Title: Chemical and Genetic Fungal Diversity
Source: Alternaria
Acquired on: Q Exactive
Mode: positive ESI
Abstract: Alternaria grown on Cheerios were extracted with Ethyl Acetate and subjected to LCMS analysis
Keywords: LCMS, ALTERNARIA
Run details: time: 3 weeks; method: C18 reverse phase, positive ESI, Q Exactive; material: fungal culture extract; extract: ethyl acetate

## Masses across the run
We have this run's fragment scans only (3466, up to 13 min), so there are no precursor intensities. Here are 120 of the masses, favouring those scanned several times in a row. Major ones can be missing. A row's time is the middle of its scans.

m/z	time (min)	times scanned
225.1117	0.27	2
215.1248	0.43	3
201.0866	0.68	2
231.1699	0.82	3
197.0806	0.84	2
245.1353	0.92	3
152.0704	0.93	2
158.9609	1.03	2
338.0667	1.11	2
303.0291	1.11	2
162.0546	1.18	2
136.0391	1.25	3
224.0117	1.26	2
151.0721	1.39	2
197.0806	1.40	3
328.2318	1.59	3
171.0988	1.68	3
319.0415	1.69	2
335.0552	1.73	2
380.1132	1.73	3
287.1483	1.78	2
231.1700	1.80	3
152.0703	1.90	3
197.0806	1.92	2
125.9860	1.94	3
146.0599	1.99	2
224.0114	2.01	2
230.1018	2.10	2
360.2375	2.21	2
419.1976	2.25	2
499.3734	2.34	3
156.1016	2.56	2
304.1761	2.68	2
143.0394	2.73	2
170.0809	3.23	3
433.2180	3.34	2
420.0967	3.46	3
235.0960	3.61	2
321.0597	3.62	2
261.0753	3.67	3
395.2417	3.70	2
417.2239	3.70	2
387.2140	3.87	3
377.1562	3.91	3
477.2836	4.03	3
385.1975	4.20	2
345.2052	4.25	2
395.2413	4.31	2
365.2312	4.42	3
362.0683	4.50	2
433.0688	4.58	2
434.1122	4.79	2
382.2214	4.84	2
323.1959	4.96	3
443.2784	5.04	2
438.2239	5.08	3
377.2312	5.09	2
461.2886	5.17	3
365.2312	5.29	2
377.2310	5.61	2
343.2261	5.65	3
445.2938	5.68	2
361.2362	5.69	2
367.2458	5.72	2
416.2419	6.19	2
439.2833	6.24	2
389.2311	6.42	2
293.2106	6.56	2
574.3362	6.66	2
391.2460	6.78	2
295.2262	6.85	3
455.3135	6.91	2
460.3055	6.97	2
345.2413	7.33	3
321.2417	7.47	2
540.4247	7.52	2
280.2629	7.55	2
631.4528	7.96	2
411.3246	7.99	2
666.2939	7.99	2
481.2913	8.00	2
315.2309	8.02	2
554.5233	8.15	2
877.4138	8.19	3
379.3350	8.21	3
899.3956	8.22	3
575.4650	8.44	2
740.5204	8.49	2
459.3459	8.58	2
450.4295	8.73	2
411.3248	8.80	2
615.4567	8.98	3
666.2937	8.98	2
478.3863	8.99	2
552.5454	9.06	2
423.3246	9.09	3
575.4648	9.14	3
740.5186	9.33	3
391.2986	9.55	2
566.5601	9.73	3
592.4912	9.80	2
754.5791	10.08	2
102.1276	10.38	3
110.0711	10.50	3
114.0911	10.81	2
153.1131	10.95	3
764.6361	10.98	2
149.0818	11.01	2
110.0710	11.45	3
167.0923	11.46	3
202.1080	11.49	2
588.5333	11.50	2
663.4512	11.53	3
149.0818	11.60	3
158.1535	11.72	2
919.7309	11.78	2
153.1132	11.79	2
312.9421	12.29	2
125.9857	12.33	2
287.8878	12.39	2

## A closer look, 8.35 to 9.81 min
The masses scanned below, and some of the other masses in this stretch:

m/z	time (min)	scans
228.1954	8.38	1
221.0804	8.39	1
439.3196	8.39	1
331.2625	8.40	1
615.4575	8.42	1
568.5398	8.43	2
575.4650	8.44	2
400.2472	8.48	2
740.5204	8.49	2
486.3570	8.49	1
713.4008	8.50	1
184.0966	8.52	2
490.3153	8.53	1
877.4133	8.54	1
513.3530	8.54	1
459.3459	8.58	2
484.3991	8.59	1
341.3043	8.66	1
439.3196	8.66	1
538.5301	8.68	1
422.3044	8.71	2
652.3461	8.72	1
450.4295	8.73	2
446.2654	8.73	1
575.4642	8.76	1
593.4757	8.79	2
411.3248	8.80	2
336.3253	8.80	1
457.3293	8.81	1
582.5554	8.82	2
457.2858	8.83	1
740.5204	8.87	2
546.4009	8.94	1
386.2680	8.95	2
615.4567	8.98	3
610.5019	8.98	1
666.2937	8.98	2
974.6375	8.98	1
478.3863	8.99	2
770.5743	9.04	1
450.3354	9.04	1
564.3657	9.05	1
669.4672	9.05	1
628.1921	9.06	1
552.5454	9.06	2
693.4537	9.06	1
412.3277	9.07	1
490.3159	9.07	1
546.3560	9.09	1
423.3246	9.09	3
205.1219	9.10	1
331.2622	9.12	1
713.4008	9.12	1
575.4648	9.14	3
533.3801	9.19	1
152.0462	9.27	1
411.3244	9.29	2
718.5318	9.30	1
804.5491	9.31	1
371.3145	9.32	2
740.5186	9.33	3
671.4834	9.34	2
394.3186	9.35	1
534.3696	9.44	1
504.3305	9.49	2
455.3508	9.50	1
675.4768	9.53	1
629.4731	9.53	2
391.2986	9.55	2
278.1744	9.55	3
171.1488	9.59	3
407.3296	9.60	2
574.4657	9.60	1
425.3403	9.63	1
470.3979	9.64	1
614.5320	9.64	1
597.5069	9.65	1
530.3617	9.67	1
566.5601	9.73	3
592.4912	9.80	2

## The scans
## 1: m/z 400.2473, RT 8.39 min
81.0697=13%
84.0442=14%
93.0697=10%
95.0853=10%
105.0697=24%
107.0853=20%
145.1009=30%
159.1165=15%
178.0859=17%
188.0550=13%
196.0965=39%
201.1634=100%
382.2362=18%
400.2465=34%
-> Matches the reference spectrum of Altersetin. Formula C24H33NO4, ion [M+H]+, structure CC=CC=CC1C=CC2CC(C)CCC2C1(C)C(O)=C1C(=O)C(C(C)O)N=C1O. Could also be CC=CC=CC1C=CC2CC(C)CCC2C1(C)C(=O)c1c(O)[nH]c(C(C)O)c1O.
Assigned peaks:
  400.2465: precursor
  382.2362: C24H32NO3+ loss of H2O
  201.1634: C15H21+ loss of C9H13NO4
  196.0965: C10H14NO3+
  178.0859: C10H12NO2+
  159.1165: C12H15+
  145.1009: C11H13+
  107.0853: C8H11+
  105.0697: C8H9+
  95.0853: C7H11+
  93.0697: C7H9+
  84.0442: C4H6NO+
  81.0697: C6H9+

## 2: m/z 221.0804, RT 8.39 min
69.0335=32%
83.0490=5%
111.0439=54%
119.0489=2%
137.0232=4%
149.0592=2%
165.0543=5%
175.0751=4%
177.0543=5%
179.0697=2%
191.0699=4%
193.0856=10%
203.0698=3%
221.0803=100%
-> The ion is C12H13O4+.
Assigned peaks:
  221.0803: precursor
  203.0698: C12H11O3+ loss of H2O
  193.0856: C11H13O3+ loss of CO
  191.0699: C11H11O3+ loss of CH2O
  179.0697: C10H11O3+ loss of C2H2O
  177.0543: C10H9O3+ loss of C2H4O
  175.0751: C11H11O2+ loss of CH2O2
  165.0543: C9H9O3+ loss of C3H4O
  137.0232: C7H5O3+ loss of C5H8O
  111.0439: C6H7O2+ loss of C6H6O2
  83.0490: C5H7O+ loss of C7H6O3
  69.0335: C4H5O+ loss of C8H8O3

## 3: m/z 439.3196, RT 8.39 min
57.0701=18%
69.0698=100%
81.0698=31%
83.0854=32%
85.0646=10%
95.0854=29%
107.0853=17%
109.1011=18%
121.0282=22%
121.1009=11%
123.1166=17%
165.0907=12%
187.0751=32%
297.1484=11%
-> Best ion formula, uncertain: C29H43O3+.
Assigned peaks:
  297.1484: C19H21O3+ loss of C10H22
  187.0751: C12H11O2+
  165.0907: C10H13O2+
  123.1166: C9H15+
  121.0282: C7H5O2+
  109.1011: C8H13+
  107.0853: C8H11+
  95.0854: C7H11+
  85.0646: C5H9O+
  83.0854: C6H11+
  81.0698: C6H9+
  69.0698: C5H9+
  57.0701: C4H9+

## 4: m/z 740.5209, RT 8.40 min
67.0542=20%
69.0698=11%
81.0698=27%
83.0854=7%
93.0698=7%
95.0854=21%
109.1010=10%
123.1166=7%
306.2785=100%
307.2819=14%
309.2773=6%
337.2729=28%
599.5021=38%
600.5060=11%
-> Lipid: PE 36:4 (C41H74NO8P, [M+H]+). Sum composition; the individual chains are not resolved.
Assigned peaks:
  599.5021: C39H67O4+ loss of C2H8NO4P
  337.2729: C21H37O3+
  309.2773: C20H37O2+
  306.2785: C20H36NO+
  123.1166: C9H15+
  109.1010: C8H13+
  95.0854: C7H11+
  93.0698: C7H9+
  83.0854: C6H11+
  81.0698: C6H9+
  69.0698: C5H9+
  67.0542: C5H7+

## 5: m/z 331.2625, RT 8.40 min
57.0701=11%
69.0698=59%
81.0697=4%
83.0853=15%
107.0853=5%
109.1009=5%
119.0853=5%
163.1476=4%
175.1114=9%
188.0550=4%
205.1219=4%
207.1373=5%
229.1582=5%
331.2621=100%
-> The ion is C22H35O2+.
Assigned peaks:
  331.2621: precursor
  229.1582: C16H21O+ loss of C6H14O
  207.1373: C13H19O2+ loss of C9H16
  205.1219: C13H17O2+ loss of C9H18
  175.1114: C12H15O+ loss of C10H20O
  163.1476: C12H19+ loss of C10H16O2
  119.0853: C9H11+
  109.1009: C8H13+
  107.0853: C8H11+
  83.0853: C6H11+
  81.0697: C6H9+
  69.0698: C5H9+
  57.0701: C4H9+

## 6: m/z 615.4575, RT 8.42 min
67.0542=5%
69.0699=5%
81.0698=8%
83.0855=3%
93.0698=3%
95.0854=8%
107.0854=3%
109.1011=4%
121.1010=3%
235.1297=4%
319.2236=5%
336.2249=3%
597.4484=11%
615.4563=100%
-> The ion is C36H64NaO6+. Another ion of the same compound would help confirm this.
Assigned peaks:
  615.4563: precursor
  597.4484: C36H62NaO5+ loss of H2O
  319.2236: C18H32NaO3+
  235.1297: C12H20NaO3+
  109.1011: C8H13+
  107.0854: C8H11+
  95.0854: C7H11+
  93.0698: C7H9+
  83.0855: C6H11+
  81.0698: C6H9+
  69.0699: C5H9+
  67.0542: C5H7+

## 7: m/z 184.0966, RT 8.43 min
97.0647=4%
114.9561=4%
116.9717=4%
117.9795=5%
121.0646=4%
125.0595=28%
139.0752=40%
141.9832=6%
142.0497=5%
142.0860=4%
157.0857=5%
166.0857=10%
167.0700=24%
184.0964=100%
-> The ion is C9H14NO3+.
Assigned peaks:
  184.0964: precursor
  167.0700: C9H11O3+ loss of NH3
  166.0857: C9H12NO2+ loss of H2O
  157.0857: C8H13O3+ loss of HCN
  142.0860: C7H12NO2+ loss of C2H2O
  142.0497: C6H8NO3+ loss of C3H6
  139.0752: C8H11O2+ loss of CH3NO
  125.0595: C7H9O2+ loss of C2H5NO
  121.0646: C8H9O+ loss of CH5NO2
  97.0647: C6H9O+ loss of C3H5NO2

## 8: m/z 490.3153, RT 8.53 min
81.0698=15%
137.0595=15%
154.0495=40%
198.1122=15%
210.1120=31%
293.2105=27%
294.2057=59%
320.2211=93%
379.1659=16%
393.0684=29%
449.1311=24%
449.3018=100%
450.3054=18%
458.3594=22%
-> Best ion formula, uncertain: C28H44NO6+. Another ion of the same compound would help confirm this.
Assigned peaks:
  320.2211: C19H30NO3+ loss of C9H14O3
  294.2057: C17H28NO3+ loss of C11H16O3
  293.2105: C18H29O3+ loss of C10H15NO3
  210.1120: C11H16NO3+
  198.1122: C10H16NO3+
  154.0495: C7H8NO3+
  137.0595: C8H9O2+
  81.0698: C6H9+

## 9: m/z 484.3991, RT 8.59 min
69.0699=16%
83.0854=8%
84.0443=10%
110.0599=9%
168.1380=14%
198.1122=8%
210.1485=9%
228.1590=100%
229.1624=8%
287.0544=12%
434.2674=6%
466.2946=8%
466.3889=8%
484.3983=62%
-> Best ion formula, uncertain: C28H54NO5+.
Assigned peaks:
  484.3983: precursor
  466.3889: C28H52NO4+ loss of H2O
  228.1590: C12H22NO3+
  210.1485: C12H20NO2+
  198.1122: C10H16NO3+
  168.1380: C10H18NO+
  110.0599: C6H8NO+
  84.0443: C4H6NO+
  83.0854: C6H11+
  69.0699: C5H9+

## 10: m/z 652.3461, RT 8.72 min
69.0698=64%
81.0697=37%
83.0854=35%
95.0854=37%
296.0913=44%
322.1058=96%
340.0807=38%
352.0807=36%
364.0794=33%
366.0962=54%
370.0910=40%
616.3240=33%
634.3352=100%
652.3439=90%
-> Ion C37H50NO9+, likely [M+H]+ of C37H49NO9; structure open.
Assigned peaks:
  652.3439: precursor
  634.3352: C37H48NO8+ loss of H2O
  616.3240: C37H46NO7+ loss of 2 H2O
  370.0910: C19H16NO7+
  366.0962: C20H16NO6+
  352.0807: C19H14NO6+
  340.0807: C18H14NO6+
  322.1058: C19H16NO4+
  296.0913: C17H14NO4+
  95.0854: C7H11+
  83.0854: C6H11+
  81.0697: C6H9+
  69.0698: C5H9+

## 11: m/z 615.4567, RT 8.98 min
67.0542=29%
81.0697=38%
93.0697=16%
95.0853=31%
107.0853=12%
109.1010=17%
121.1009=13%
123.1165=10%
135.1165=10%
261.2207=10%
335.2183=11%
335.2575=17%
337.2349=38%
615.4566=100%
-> Ion C36H64NaO6+, likely [M+Na]+ of C36H64O6; structure open. A better scan would help confirm this.
Assigned peaks:
  615.4566: precursor
  337.2349: C18H34NaO4+
  335.2575: C21H35O3+
  335.2183: C18H32NaO4+
  261.2207: C18H29O+
  135.1165: C10H15+
  123.1165: C9H15+
  109.1010: C8H13+
  107.0853: C8H11+
  95.0853: C7H11+
  93.0697: C7H9+
  81.0697: C6H9+
  67.0542: C5H7+

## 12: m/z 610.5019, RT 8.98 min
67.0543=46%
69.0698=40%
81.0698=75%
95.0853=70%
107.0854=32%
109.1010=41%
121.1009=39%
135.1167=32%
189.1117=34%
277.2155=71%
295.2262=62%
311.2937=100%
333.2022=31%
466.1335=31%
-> Appears at about the same time as scan 11, and together they fit one molecule, C36H64O6, as [M+Na]+ there and [M+NH4]+ here. So this ion is probably C36H68NO6+.
Assigned peaks:
  311.2937: C20H39O2+
  295.2262: C18H31O3+
  277.2155: C18H29O2+
  189.1117: C9H17O4+
  135.1167: C10H15+
  109.1010: C8H13+
  107.0854: C8H11+
  95.0853: C7H11+
  81.0698: C6H9+
  69.0698: C5H9+
  67.0543: C5H7+

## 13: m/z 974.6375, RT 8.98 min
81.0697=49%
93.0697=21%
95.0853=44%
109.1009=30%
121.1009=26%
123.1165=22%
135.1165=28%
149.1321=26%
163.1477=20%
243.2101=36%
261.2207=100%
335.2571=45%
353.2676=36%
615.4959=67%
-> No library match. Formula: undetermined. By mass alone: 163.1477 C12H19+, 149.1321 C11H17+, 135.1165 C10H15+, 123.1165 C9H15+, 109.1009 C8H13+, 95.0853 C7H11+, 93.0697 C7H9+, 81.0697 C6H9+.

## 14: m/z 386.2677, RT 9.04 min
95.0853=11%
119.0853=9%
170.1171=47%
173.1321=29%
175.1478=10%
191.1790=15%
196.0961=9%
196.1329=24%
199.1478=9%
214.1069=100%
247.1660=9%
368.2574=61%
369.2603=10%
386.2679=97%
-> Ion C24H36NO3+, likely [M+H]+ of C24H35NO3; structure open.
Assigned peaks:
  386.2679: precursor
  368.2574: C24H34NO2+ loss of H2O
  199.1478: C15H19+ loss of C9H17NO3
  196.1329: C11H18NO2+ loss of C13H18O
  196.0961: C10H14NO3+ loss of C14H22
  191.1790: C14H23+ loss of C10H13NO3
  175.1478: C13H19+
  173.1321: C13H17+
  170.1171: C9H16NO2+
  119.0853: C9H11+
  95.0853: C7H11+

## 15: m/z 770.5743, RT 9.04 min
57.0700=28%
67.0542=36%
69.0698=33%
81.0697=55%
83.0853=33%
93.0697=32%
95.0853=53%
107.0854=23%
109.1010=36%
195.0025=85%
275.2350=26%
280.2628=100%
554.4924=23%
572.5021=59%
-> Tentatively the lipid HexCer 37:3;O4 (C43H79NO10, [M+H]+). A better scan would help confirm this.
Assigned peaks:
  572.5021: C37H66NO3+ loss of C6H14O7
  280.2628: C18H34NO+
  109.1010: C8H13+
  107.0854: C8H11+
  95.0853: C7H11+
  93.0697: C7H9+
  83.0853: C6H11+
  81.0697: C6H9+
  69.0698: C5H9+
  67.0542: C5H7+
  57.0700: C4H9+

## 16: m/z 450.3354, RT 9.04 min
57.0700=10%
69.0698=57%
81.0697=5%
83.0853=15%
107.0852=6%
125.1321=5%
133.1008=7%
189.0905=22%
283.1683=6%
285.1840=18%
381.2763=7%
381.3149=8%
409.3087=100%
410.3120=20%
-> Best ion formula, uncertain: C30H44NO2+. Another ion of the same compound would help confirm this.
Assigned peaks:
  409.3087: C28H41O2+ loss of C2H3N
  381.3149: C27H41O+ loss of C3H3NO
  285.1840: C19H25O2+ loss of C11H19N
  283.1683: C19H23O2+ loss of C11H21N
  189.0905: C12H13O2+
  133.1008: C10H13+
  125.1321: C9H17+
  107.0852: C8H11+
  83.0853: C6H11+
  81.0697: C6H9+
  69.0698: C5H9+
  57.0700: C4H9+

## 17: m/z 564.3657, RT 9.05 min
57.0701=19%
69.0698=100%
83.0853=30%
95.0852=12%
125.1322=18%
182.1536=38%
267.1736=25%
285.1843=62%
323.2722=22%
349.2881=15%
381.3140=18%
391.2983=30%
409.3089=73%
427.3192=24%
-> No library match. Ranked ion formulas (unconfirmed): C35H50NO5+, score 0.59. Under C35H50NO5+: assigned product ions: 427.3192 C28H43O3+, 409.3089 C28H41O2+, 391.2983 C28H39O+, 381.3140 C27H41O+, 349.2881 C26H37+, 323.2722 C24H35+, 285.1843 C19H25O2+, 267.1736 C19H23O+, 182.1536 C11H20NO+, 125.1322 C9H17+, 95.0852 C7H11+, 83.0853 C6H11+, 69.0698 C5H9+, 57.0701 C4H9+.

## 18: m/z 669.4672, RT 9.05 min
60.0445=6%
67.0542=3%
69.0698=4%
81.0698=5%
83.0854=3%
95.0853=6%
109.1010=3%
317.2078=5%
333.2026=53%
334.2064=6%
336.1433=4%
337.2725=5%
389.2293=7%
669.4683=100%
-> Best ion formula, uncertain: C39H66NaO7+.
Assigned peaks:
  669.4683: precursor
  389.2293: C21H34NaO5+
  337.2725: C21H37O3+
  333.2026: C18H30NaO4+
  317.2078: C18H30NaO3+
  109.1010: C8H13+
  95.0853: C7H11+
  83.0854: C6H11+
  81.0698: C6H9+
  69.0698: C5H9+
  67.0542: C5H7+

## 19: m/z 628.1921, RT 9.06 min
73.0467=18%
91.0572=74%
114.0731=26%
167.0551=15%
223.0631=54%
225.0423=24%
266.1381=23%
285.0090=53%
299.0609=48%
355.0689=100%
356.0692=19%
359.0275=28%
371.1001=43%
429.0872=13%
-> Reads as siloxane background ion.

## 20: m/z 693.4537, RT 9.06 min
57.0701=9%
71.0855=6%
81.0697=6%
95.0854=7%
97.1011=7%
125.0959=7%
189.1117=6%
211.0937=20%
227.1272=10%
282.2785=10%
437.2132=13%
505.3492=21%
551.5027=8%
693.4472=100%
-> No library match. Formula: undetermined. By mass alone: 125.0959 C8H13O+, 97.1011 C7H13+, 95.0854 C7H11+, 81.0697 C6H9+, 71.0855 C5H11+, 57.0701 C4H9+.

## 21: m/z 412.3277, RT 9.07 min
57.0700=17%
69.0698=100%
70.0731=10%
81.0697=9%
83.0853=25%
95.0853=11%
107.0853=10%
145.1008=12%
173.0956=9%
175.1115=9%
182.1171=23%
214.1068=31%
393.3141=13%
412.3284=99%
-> Best ion formula, uncertain: C28H43O2+. The selected precursor is its M+1 isotope peak.

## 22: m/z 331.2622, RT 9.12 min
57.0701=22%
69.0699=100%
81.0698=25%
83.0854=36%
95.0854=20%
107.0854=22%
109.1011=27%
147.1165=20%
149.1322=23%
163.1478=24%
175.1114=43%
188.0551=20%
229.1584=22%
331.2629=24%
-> The ion is C22H35O2+.
Assigned peaks:
  331.2629: precursor
  229.1584: C16H21O+ loss of C6H14O
  175.1114: C12H15O+ loss of C10H20O
  163.1478: C12H19+ loss of C10H16O2
  149.1322: C11H17+ loss of C11H18O2
  147.1165: C11H15+ loss of C11H20O2
  109.1011: C8H13+
  107.0854: C8H11+
  95.0854: C7H11+
  83.0854: C6H11+
  81.0698: C6H9+
  69.0699: C5H9+
  57.0701: C4H9+

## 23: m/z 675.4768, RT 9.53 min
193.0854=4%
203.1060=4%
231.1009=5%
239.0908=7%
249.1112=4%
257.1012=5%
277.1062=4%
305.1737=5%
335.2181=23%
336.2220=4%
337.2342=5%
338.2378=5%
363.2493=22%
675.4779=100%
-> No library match. Formula: undetermined.

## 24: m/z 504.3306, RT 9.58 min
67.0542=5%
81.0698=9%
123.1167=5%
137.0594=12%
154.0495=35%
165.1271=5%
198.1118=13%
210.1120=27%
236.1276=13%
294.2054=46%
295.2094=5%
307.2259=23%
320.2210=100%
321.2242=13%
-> Best ion formula, uncertain: C29H46NO6+.
Assigned peaks:
  320.2210: C19H30NO3+ loss of C10H16O3
  307.2259: C19H31O3+ loss of C10H15NO3
  294.2054: C17H28NO3+
  236.1276: C13H18NO3+
  210.1120: C11H16NO3+
  198.1118: C10H16NO3+
  165.1271: C11H17O+
  154.0495: C7H8NO3+
  137.0594: C8H9O2+
  123.1167: C9H15+
  81.0698: C6H9+
  67.0542: C5H7+

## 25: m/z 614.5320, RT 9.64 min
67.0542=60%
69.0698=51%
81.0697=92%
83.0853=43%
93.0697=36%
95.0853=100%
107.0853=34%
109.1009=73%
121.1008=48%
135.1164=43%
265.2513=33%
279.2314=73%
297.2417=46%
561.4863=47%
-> Best ion formula, uncertain: C36H72NO6+. Another ion of the same compound would help confirm this.
Assigned peaks:
  561.4863: C36H65O4+ loss of 2 H2O + NH3
  297.2417: C18H33O3+
  279.2314: C18H31O2+
  265.2513: C18H33O+
  135.1164: C10H15+
  109.1009: C8H13+
  107.0853: C8H11+
  95.0853: C7H11+
  93.0697: C7H9+
  83.0853: C6H11+
  81.0697: C6H9+
  69.0698: C5H9+
  67.0542: C5H7+

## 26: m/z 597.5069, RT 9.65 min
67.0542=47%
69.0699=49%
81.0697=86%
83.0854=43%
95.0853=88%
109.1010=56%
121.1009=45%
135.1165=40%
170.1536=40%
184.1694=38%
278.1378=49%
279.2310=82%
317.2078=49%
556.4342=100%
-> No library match. Formula: undetermined. By mass alone: 170.1536 C10H20NO+, 135.1165 C10H15+, 109.1010 C8H13+, 95.0853 C7H11+, 83.0854 C6H11+, 81.0697 C6H9+, 69.0699 C5H9+, 67.0542 C5H7+.

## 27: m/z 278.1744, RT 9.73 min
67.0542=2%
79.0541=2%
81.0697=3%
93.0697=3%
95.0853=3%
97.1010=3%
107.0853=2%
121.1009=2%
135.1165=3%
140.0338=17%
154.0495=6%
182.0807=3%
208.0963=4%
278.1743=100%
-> Ion C16H24NO3+, likely [M+H]+ of C16H23NO3; structure open.
Assigned peaks:
  278.1743: precursor
  208.0963: C11H14NO3+ loss of C5H10
  182.0807: C9H12NO3+ loss of C7H12
  154.0495: C7H8NO3+ loss of C9H16
  140.0338: C6H6NO3+ loss of C10H18
  135.1165: C10H15+ loss of C6H9NO3
  107.0853: C8H11+ loss of C8H13NO3
  97.1010: C7H13+ loss of C9H11NO3
  95.0853: C7H11+ loss of C9H13NO3
  93.0697: C7H9+ loss of C9H15NO3
  81.0697: C6H9+ loss of C10H15NO3
  79.0541: C6H7+ loss of C10H17NO3
  67.0542: C5H7+
Candidates for C16H23NO3 [M+H]+, with the chance of each:
  Cordypyridone B, C=CC1(C)CC(C)CC(C)C1c1c(O)ccn(O)c1=O: 33%
  CC1CC(C)C2c3c(ccn(O)c3=O)OC(C)C2(C)C1: 16%
  C=CCC1CC(C)CC(C)C1c1c(O)ccn(O)c1=O: 12%
  Hypocrellutin A, CC1CC(C)C2c3c(ccn(O)c3=O)OC(C)(C1)C2C: 10%
  not listed: 29%

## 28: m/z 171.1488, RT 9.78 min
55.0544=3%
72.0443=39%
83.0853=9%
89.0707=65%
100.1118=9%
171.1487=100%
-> The ion is C9H19N2O+.
Assigned peaks:
  171.1487: precursor
  100.1118: C6H14N+ loss of C3H5NO
  89.0707: C3H9N2O+ loss of C6H10
  83.0853: C6H11+ loss of C3H8N2O
  72.0443: C3H6NO+ loss of C6H13N
  55.0544: C4H7+ loss of C5H12N2O

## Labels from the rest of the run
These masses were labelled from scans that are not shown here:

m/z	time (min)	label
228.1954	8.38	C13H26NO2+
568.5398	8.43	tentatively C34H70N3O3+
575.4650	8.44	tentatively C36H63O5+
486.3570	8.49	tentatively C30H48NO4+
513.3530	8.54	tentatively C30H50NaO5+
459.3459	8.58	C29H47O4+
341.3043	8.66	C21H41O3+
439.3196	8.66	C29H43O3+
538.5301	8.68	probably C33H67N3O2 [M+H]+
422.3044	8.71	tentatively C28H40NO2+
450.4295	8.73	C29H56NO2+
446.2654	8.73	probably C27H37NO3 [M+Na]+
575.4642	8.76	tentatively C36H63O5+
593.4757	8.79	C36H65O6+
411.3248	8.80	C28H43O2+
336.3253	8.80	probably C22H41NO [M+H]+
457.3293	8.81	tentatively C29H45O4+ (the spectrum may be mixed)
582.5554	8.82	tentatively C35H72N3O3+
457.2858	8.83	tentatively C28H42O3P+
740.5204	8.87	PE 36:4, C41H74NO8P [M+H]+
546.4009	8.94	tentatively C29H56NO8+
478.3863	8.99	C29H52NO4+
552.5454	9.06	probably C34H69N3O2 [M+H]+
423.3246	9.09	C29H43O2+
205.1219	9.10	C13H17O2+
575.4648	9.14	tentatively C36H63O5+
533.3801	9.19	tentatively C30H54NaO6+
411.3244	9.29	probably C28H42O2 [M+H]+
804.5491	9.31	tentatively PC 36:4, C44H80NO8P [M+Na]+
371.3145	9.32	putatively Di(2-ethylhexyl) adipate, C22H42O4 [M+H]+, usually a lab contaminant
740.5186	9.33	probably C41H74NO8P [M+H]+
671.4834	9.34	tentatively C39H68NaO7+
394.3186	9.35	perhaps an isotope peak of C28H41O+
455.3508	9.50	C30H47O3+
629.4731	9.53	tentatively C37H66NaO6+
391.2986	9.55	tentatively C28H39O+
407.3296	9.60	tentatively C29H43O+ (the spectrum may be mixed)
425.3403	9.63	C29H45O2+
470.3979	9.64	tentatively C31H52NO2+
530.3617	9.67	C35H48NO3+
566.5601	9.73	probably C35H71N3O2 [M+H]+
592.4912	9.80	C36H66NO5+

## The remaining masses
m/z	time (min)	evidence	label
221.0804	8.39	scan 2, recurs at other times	C12H13O4+ (perhaps background, or a peak's tail)
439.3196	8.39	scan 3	tentatively C29H43O3+
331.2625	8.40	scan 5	C22H35O2+
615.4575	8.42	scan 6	probably C36H64NaO6+
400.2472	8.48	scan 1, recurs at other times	putatively Altersetin or an isomer, C24H33NO4 [M+H]+ (perhaps background, or a peak's tail)
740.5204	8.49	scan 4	PE 36:4, C41H74NO8P [M+H]+
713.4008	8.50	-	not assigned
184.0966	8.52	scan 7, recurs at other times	C9H14NO3+ (perhaps background, or a peak's tail)
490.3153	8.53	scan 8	tentatively C28H44NO6+
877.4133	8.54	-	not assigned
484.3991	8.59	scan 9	tentatively C28H54NO5+
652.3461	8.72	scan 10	probably C37H49NO9 [M+H]+
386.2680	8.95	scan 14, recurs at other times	probably C24H35NO3 [M+H]+ (perhaps background, or a peak's tail)
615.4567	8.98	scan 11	probably C36H64O6 [M+Na]+
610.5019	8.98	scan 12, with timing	probably [M+NH4]+ of the molecule that gives 615.4567 (C36H64O6)
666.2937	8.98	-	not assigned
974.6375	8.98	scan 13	not assigned
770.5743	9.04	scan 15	tentatively HexCer 37:3;O4, C43H79NO10 [M+H]+
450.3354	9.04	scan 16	tentatively C30H44NO2+
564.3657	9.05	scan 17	not assigned
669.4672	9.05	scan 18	tentatively C39H66NaO7+
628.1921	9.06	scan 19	probably a siloxane background ion
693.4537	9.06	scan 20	not assigned
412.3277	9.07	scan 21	perhaps an isotope peak of C28H43O2+
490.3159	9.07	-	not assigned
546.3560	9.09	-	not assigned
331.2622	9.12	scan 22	C22H35O2+
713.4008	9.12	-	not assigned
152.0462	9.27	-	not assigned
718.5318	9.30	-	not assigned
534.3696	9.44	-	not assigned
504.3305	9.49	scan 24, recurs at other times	tentatively C29H46NO6+ (perhaps background, or a peak's tail)
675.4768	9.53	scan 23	not assigned
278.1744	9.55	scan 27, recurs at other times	probably C16H23NO3 [M+H]+ (perhaps background, or a peak's tail)
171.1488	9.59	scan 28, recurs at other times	C9H19N2O+ (perhaps background, or a peak's tail)
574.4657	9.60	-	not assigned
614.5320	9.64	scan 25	tentatively C36H72NO6+
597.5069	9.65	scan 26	not assigned

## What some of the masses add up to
- At 8.98 min, 2 masses probably come from one molecule, C36H64O6: 615.4567 [M+Na]+ and 610.5019 [M+NH4]+.